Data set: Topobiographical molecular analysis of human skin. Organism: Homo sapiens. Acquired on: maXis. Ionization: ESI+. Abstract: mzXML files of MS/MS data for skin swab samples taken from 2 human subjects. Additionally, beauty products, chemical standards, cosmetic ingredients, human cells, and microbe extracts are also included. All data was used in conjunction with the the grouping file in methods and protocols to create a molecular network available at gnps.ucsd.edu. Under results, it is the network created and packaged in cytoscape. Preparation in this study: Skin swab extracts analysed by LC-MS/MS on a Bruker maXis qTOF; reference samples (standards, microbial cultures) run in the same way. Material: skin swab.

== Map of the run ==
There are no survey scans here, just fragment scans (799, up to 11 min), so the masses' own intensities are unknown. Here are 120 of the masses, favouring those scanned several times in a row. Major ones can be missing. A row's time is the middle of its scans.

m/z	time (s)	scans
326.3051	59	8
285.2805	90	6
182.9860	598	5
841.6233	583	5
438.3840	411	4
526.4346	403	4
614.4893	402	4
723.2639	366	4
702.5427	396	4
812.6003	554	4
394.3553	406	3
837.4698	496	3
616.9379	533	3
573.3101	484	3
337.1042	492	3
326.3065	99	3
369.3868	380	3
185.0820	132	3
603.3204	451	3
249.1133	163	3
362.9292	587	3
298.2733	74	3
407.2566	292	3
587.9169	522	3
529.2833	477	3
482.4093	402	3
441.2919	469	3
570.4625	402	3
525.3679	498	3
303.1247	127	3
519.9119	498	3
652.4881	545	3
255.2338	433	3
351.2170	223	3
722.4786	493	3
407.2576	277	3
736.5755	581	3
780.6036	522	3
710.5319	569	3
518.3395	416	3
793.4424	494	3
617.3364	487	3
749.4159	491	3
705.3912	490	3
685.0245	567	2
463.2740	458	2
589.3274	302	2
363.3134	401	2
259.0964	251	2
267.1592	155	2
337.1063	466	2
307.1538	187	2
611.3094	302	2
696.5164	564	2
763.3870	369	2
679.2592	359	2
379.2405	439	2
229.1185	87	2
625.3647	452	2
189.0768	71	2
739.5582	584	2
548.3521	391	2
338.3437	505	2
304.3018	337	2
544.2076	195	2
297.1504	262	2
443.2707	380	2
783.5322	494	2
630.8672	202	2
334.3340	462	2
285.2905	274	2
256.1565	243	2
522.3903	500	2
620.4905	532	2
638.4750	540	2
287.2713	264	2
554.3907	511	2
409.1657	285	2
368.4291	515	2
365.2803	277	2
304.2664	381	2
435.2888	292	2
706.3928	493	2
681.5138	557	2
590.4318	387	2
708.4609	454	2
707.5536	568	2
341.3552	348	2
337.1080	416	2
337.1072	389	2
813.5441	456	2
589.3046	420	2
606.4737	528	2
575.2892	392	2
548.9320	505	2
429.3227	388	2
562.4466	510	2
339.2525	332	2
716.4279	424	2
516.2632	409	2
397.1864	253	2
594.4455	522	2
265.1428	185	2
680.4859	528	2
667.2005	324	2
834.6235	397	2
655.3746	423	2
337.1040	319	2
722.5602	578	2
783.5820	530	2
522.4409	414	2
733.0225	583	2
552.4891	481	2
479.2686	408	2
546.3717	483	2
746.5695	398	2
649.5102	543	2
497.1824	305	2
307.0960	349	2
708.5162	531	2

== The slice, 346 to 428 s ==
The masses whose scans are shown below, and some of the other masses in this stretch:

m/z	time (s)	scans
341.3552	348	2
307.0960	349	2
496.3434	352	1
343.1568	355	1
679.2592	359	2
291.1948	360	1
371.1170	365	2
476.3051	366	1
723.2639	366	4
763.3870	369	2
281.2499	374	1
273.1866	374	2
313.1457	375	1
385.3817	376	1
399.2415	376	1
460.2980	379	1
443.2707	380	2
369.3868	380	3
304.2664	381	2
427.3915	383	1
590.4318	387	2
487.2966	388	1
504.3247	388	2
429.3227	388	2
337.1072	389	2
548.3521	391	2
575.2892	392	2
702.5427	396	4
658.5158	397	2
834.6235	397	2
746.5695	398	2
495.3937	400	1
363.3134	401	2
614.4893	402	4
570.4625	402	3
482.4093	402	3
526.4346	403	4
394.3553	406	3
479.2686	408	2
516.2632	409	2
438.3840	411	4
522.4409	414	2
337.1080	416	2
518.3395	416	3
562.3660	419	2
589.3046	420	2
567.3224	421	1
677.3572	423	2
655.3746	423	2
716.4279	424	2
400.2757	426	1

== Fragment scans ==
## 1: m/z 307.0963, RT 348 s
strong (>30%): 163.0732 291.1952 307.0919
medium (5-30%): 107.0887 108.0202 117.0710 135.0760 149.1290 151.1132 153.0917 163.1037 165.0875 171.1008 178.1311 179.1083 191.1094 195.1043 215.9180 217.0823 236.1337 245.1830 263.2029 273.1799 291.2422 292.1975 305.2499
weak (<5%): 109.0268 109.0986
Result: Ion formula C17H16NaO4+; adduct and structure open. Another ion of the same compound would help confirm this. Some main peaks are unassigned, so the spectrum may be mixed.

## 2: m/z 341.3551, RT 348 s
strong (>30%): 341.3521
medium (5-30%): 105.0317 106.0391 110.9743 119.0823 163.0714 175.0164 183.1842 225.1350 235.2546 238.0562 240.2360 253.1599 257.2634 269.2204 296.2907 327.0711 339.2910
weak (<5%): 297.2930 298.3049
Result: Ion formula probably C21H45N2O+. A better scan would help confirm this.

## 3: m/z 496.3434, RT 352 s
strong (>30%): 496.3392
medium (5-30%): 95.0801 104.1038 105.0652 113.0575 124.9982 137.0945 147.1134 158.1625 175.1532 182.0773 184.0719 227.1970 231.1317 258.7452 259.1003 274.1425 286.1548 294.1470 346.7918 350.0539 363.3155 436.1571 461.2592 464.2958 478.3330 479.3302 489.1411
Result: Ion formula probably C24H51NO7P+.

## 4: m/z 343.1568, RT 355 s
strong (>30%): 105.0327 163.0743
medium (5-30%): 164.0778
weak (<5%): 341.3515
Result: [M+H]+ of C20H22O5; best candidate, uncertain: Di(propylene glycol) dibenzoate, CC(COCC(C)OC(=O)c1ccccc1)OC(=O)c1ccccc1. A better scan would help confirm this.
Peak assignments:
- m/z 163.0743 C10H11O2+
- m/z 105.0327 C7H5O+
Ranked candidates for C20H22O5 [M+H]+:
- Di(propylene glycol) dibenzoate, CC(COCC(C)OC(=O)c1ccccc1)OC(=O)c1ccccc1 (0.52)
- 3-(3-benzoyloxypropoxy)propyl benzoate, O=C(OCCCOCCCOC(=O)c1ccccc1)c1ccccc1 (0.07)
- 2-(2-benzoyloxypropoxy)propyl benzoate, CC(COC(=O)c1ccccc1)OCC(C)OC(=O)c1ccccc1 (0.06)
- something else (0.35)

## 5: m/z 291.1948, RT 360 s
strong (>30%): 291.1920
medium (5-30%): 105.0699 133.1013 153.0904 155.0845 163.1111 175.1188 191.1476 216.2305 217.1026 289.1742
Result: Ion formula C16H28NaO3+; adduct and structure open. Another ion of the same compound would help confirm this.

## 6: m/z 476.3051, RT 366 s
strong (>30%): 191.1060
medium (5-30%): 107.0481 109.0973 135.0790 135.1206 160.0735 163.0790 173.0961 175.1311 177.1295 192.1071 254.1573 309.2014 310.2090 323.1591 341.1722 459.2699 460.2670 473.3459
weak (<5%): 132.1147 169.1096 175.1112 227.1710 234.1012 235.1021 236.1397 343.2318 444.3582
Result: Ion formula probably C27H42NO6+. A better scan would help confirm this.
Peak assignments:
- m/z 460.2670 C26H38NO6+ loss of CH4
- m/z 459.2699 C27H39O6+ loss of NH3
- m/z 309.2014 C18H29O4+
- m/z 254.1573 C10H24NO6+
- m/z 191.1060 C12H15O2+
- m/z 175.1311 C9H19O3+
- m/z 175.1112 C12H15O+
- m/z 173.0961 C12H13O+
- m/z 160.0735 C10H10NO+
- m/z 135.0790 C9H11O+
- m/z 107.0481 C7H7O+
Ranked candidates for C27H38O6 [M+NH4]+:
- CCCCOCCOCC(O)COc1ccc(C(C)(C)c2ccc(OCC3CO3)cc2)cc1 (0.27)
- something else (0.73)

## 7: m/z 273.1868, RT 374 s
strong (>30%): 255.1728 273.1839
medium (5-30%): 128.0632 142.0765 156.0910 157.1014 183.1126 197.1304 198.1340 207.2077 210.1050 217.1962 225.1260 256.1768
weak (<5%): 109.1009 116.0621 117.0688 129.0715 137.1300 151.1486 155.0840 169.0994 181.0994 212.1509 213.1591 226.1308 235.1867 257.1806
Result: [M+H]+ of C18H24O2; best candidate, uncertain: Galaxolidone, CC1COC(=O)c2cc3c(cc21)C(C)(C)C(C)C3(C)C.
Peak assignments:
- m/z 273.1839 precursor
- m/z 255.1728 C18H23O+ loss of H2O
- m/z 225.1260 C16H17O+
- m/z 217.1962 C16H25+ loss of C2O2
- m/z 197.1304 C15H17+ loss of C3H8O2
- m/z 169.0994 C13H13+
- m/z 157.1014 C12H13+
- m/z 155.0840 C12H11+
- m/z 151.1486 C11H19+
- m/z 137.1300 C10H17+
- m/z 117.0688 C9H9+
- m/z 109.1009 C8H13+
Ranked candidates for C18H24O2 [M+H]+:
- Galaxolidone, CC1COC(=O)c2cc3c(cc21)C(C)(C)C(C)C3(C)C (0.52)
- something else (0.48)

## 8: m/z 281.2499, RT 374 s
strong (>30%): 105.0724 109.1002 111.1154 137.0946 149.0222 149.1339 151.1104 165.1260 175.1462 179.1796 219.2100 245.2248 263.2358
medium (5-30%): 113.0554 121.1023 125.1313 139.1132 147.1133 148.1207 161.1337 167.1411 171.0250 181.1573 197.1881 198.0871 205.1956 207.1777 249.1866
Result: Ion C18H33O2+, likely [M+H]+ of C18H32O2; structure open.
Peak assignments:
- m/z 263.2358 C18H31O+ loss of H2O
- m/z 245.2248 C18H29+ loss of 2 H2O
- m/z 219.2100 C16H27+ loss of C2H6O2
- m/z 205.1956 C15H25+ loss of C3H8O2
- m/z 197.1881 C13H25O+ loss of C5H8O
- m/z 181.1573 C12H21O+
- m/z 179.1796 C13H23+
- m/z 167.1411 C11H19O+
- m/z 165.1260 C11H17O+
- m/z 151.1104 C10H15O+
- m/z 137.0946 C9H13O+
- m/z 125.1313 C9H17+
- m/z 121.1023 C9H13+
- m/z 111.1154 C8H15+
- m/z 109.1002 C8H13+

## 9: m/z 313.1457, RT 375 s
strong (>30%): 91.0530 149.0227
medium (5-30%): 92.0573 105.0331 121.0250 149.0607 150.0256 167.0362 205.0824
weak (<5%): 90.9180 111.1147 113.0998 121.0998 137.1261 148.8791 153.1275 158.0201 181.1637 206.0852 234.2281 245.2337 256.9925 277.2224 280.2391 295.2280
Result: Ion C19H21O4+, likely [M+H]+ of C19H20O4; structure open. A better scan would help confirm this.
Peak assignments:
- m/z 205.0824 C12H13O3+
- m/z 149.0607 C9H9O2+
- m/z 149.0227 C8H5O3+
- m/z 105.0331 C7H5O+
- m/z 91.0530 C7H7+

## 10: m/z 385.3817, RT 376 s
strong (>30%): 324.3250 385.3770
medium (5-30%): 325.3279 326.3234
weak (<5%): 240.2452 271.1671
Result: Ion formula probably C23H49N2O2+. A better scan would help confirm this.
Peak assignments:
- m/z 385.3770 precursor
- m/z 324.3250 C21H42NO+ loss of C2H7NO
Ranked candidates for C23H48N2O2 [M+H]+:
- N,N-dimethyl-3-(octadecanoylamino)propan-1-amine oxide, CCCCCCCCCCCCCCCCCC(=O)NCCC[N+](C)(C)[O-] (0.31)
- something else (0.69)

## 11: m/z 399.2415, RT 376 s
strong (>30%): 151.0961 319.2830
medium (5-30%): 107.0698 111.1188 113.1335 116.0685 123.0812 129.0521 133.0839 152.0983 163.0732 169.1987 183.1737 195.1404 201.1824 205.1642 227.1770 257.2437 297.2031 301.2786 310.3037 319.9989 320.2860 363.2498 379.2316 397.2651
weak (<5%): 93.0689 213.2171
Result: Tentatively 2-[2-(2-dodecoxyethoxy)ethoxy]ethyl hydrogen sulfate, CCCCCCCCCCCCOCCOCCOCCOS(=O)(=O)O or a related isomer (C18H38O7S, [M+H]+). Likely class: Organic sulfuric acids and derivatives.
Peak assignments:
- m/z 319.2830 C18H39O4+ loss of SO3
- m/z 297.2031 C17H29O4+
- m/z 257.2437 C16H33O2+
- m/z 201.1824 C12H25O2+
- m/z 183.1737 C12H23O+
- m/z 163.0732 C10H11O2+
- m/z 151.0961 C6H15O4+
- m/z 133.0839 C6H13O3+
- m/z 129.0521 C6H9O3+
- m/z 123.0812 C8H11O+
- m/z 113.1335 C8H17+
- m/z 107.0698 C4H11O3+
- m/z 93.0689 C7H9+

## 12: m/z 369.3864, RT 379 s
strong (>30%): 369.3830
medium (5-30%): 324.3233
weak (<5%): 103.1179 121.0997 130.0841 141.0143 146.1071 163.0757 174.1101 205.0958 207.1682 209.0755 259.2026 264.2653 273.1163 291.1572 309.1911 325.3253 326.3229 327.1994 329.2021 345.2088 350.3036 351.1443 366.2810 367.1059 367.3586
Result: Likely Stearamidopropyl dimethylamine, CCCCCCCCCCCCCCCCCC(=O)NCCCN(C)C or a close isomer (C23H48N2O, [M+H]+). Likely class: Fatty Acyls. A better scan would help confirm this.
Peak assignments:
- m/z 369.3830 precursor
- m/z 324.3233 C21H42NO+ loss of C2H7N
- m/z 121.0997 C9H13+

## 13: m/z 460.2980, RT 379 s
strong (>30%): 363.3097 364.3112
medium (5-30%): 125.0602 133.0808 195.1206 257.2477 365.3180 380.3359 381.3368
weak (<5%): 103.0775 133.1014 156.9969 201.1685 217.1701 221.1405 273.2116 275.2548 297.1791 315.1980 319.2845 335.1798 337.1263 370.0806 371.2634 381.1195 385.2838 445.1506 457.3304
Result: Ion C20H46NO8S+, likely [M+NH4]+ of C20H42O8S; structure open. A better scan would help confirm this.
Peak assignments:
- m/z 363.3097 C20H43O5+ loss of H3NO3S
- m/z 319.2845 C18H39O4+
- m/z 257.2477 C16H33O2+
- m/z 125.0602 C7H9O2+
Ranked candidates for C20H42O8S [M+NH4]+:
- CCCCCCCCCCCCOCCOCCOCCOCCOS(=O)(=O)O (0.45)
- something else (0.55)

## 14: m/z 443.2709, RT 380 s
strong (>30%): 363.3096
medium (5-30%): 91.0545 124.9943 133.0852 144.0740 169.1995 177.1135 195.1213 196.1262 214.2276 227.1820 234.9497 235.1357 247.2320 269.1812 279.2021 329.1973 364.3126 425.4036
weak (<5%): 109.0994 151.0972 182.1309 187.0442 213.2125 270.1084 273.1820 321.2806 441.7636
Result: Appears at about the same time as scan 13, and together they fit one molecule, C20H42O8S, as [M+NH4]+ there and [M+H]+ here. Tentatively CCCCCCCCCCCCOCCOCCOCCOCCOS(=O)(=O)O or a related isomer (C20H42O8S, [M+H]+).
Peak assignments:
- m/z 363.3096 C20H43O5+ loss of SO3
- m/z 329.1973 C17H29O6+
- m/z 235.1357 C11H23O3S+
- m/z 227.1820 C14H27S+
- m/z 187.0442 C4H11O8+
- m/z 151.0972 C6H15O4+
- m/z 133.0852 C6H13O3+
- m/z 109.0994 C8H13+
- m/z 91.0545 C7H7+

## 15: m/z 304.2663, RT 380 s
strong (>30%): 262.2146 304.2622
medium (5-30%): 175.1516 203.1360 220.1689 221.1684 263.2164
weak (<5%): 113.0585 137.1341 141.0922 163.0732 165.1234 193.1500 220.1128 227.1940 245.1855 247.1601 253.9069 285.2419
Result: Ion C20H34NO+, likely [M+H]+ of C20H33NO; structure open. A better scan would help confirm this.
Peak assignments:
- m/z 304.2622 precursor
- m/z 262.2146 C17H28NO+ loss of C3H6
- m/z 220.1689 C14H22NO+ loss of C6H12
Ranked candidates for C20H33NO [M+H]+:
- CCCCCCCC(=O)Nc1c(C(C)C)cccc1C(C)C (in silico) (0.12)
- something else (0.88)

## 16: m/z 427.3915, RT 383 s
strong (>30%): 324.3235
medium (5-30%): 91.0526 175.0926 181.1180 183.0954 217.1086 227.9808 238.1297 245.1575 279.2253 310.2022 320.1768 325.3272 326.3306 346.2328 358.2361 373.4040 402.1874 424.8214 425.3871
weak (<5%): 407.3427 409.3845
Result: Ion formula probably C25H51N2O3+.
Peak assignments:
- m/z 324.3235 C21H42NO+
- m/z 91.0526 C7H7+
Ranked candidates for C25H50N2O3 [M+H]+:
- carboxymethyl-dimethyl-[3-(octadecanoylamino)propyl]azanium, CCCCCCCCCCCCCCCCCC(=O)NCCC[N+](C)(C)CC(=O)[O-] (0.44)
- something else (0.56)

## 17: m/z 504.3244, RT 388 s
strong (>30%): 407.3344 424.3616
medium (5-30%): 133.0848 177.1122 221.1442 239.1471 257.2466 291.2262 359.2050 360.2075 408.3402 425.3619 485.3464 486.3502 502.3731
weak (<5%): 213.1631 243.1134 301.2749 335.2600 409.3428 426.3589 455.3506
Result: Ion formula probably C22H50NO9S+. A better scan would help confirm this.

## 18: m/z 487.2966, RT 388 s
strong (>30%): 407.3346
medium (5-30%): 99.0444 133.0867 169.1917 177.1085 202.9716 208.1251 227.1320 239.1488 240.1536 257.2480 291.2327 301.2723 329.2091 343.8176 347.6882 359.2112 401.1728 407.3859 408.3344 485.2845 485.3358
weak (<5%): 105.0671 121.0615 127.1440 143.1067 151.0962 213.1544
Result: Tentatively C12-alkyl-5-ethoxy-sulfate, CCCCCCCCCCCCOCCOCCOCCOCCOCCOS(=O)(=O)O or a related isomer (C22H46O9S, [M+H]+). Likely class: Organic sulfuric acids and derivatives. A better scan would help confirm this.
Peak assignments:
- m/z 407.3346 C22H47O6+ loss of SO3
- m/z 301.2723 C18H37O3+
- m/z 257.2480 C16H33O2+
- m/z 239.1488 C10H23O6+
- m/z 151.0962 C6H15O4+
- m/z 143.1067 C8H15O2+
- m/z 133.0867 C6H13O3+
- m/z 99.0444 C5H7O2+

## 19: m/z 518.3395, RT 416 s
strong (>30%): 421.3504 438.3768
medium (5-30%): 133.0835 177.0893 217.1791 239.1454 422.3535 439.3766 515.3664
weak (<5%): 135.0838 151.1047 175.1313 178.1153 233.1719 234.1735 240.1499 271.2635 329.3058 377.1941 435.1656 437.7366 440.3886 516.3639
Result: Tentatively CCCCCCCCCCCCCOCCOCCOCCOCCOCCOS(=O)(=O)O or a related isomer (C23H48O9S, [M+NH4]+).
Peak assignments:
- m/z 421.3504 C23H49O6+ loss of H3NO3S
- m/z 271.2635 C17H35O2+
- m/z 217.1791 C12H25O3+
- m/z 177.0893 C11H13O2+
- m/z 133.0835 C6H13O3+

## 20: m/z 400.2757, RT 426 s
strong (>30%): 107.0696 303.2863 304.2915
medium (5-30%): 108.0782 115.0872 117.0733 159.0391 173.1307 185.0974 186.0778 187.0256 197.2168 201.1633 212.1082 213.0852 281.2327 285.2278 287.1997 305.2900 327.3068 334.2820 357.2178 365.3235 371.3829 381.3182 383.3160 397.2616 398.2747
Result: Ion C18H42NO6S+, likely [M+NH4]+ of C18H38O6S; structure open. A better scan would help confirm this.
Peak assignments:
- m/z 303.2863 C18H39O3+ loss of H3NO3S
- m/z 287.1997 C16H31O2S+
- m/z 201.1633 C15H21+
- m/z 187.0256 C4H11O6S+
- m/z 185.0974 C10H17OS+
- m/z 173.1307 C13H17+
- m/z 117.0733 C6H13S+
- m/z 107.0696 C4H11O3+
Ranked candidates for C18H38O6S [M+NH4]+:
- 2-(2-tetradecoxyethoxy)ethyl hydrogen sulfate, CCCCCCCCCCCCCCOCCOCCOS(=O)(=O)O (0.37)
- something else (0.63)

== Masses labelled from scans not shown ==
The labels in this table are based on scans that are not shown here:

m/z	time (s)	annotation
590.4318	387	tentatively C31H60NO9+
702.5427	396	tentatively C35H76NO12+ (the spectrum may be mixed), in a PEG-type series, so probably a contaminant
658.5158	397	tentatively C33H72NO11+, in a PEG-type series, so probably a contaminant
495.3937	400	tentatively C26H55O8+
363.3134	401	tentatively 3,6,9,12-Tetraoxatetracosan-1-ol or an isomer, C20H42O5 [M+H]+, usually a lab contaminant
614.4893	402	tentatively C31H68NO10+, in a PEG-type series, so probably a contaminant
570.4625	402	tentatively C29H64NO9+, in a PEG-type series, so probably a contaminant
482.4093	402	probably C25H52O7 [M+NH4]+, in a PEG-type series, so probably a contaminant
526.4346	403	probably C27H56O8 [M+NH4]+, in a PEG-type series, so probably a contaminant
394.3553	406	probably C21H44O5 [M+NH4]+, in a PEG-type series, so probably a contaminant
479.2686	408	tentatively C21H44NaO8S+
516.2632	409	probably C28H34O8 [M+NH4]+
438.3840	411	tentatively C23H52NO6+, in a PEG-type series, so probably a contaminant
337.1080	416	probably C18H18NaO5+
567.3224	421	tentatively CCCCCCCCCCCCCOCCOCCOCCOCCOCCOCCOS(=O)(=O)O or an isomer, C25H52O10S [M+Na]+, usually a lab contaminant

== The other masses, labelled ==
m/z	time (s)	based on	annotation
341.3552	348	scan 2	tentatively C21H45N2O+
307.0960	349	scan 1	probably C17H16NaO4+ (the spectrum may be mixed)
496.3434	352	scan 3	tentatively C24H51NO7P+
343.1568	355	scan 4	tentatively Di(propylene glycol) dibenzoate, C20H22O5 [M+H]+, usually a lab contaminant
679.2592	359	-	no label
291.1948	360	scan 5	probably C16H28NaO3+
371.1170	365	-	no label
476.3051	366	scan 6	tentatively C27H42NO6+
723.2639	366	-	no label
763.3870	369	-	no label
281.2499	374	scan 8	probably C18H32O2 [M+H]+
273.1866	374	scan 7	tentatively Galaxolidone, C18H24O2 [M+H]+, usually a lab contaminant
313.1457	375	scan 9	probably C19H20O4 [M+H]+
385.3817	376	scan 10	tentatively C23H49N2O2+
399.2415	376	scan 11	tentatively 2-[2-(2-dodecoxyethoxy)ethoxy]ethyl hydrogen sulfate or an isomer, C18H38O7S [M+H]+, usually a lab contaminant
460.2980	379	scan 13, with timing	probably [M+NH4]+ of the molecule that gives 443.2707 (tentatively CCCCCCCCCCCCOCCOCCOCCOCCOS(=O)(=O)O or an isomer), usually a lab contaminant
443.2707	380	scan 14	tentatively CCCCCCCCCCCCOCCOCCOCCOCCOS(=O)(=O)O or an isomer, C20H42O8S [M+H]+, usually a lab contaminant
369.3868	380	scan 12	likely Stearamidopropyl dimethylamine or an isomer, C23H48N2O [M+H]+, usually a lab contaminant
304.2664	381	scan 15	probably C20H33NO [M+H]+
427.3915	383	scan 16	tentatively C25H51N2O3+
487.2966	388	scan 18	tentatively C12-alkyl-5-ethoxy-sulfate or an isomer, C22H46O9S [M+H]+, usually a lab contaminant
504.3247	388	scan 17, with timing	probably [M+NH4]+ of the molecule that gives 487.2966 (tentatively C12-alkyl-5-ethoxy-sulfate or an isomer), usually a lab contaminant
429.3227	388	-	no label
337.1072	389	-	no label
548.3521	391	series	likely a PEG-type polymer or detergent, one of a series 44.026 Da apart in neutral mass
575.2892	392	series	likely a PEG-type polymer or detergent, one of a series 44.026 Da apart in neutral mass
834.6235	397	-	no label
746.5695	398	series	likely a PEG-type polymer or detergent, one of a series 44.026 Da apart in neutral mass
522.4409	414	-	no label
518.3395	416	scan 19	tentatively CCCCCCCCCCCCCOCCOCCOCCOCCOCCOS(=O)(=O)O or an isomer, C23H48O9S [M+NH4]+, usually a lab contaminant
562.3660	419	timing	probably [M+NH4]+ of the molecule that gives 567.3224 (tentatively CCCCCCCCCCCCCOCCOCCOCCOCCOCCOCCOS(=O)(=O)O or an isomer), usually a lab contaminant
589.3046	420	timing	probably [M+2Na-H]+ of the molecule that gives 567.3224 (tentatively CCCCCCCCCCCCCOCCOCCOCCOCCOCCOCCOS(=O)(=O)O or an isomer), usually a lab contaminant
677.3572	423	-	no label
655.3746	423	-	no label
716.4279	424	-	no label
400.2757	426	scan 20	probably C18H38O6S [M+NH4]+

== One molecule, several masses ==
- At 380 s, 2 masses probably come from one molecule, tentatively CCCCCCCCCCCCOCCOCCOCCOCCOS(=O)(=O)O or an isomer (C20H42O8S), usually a lab contaminant: 443.2707 [M+H]+ and 460.2980 [M+NH4]+.
- At 388 s, 2 masses probably come from one molecule, tentatively C12-alkyl-5-ethoxy-sulfate or an isomer (C22H46O9S), usually a lab contaminant: 487.2966 [M+H]+ and 504.3247 [M+NH4]+.
- At 421 s, 3 masses probably come from one molecule, tentatively CCCCCCCCCCCCCOCCOCCOCCOCCOCCOCCOS(=O)(=O)O or an isomer (C25H52O10S), usually a lab contaminant: 567.3224 [M+Na]+, 562.3660 [M+NH4]+ and 589.3046 [M+2Na-H]+.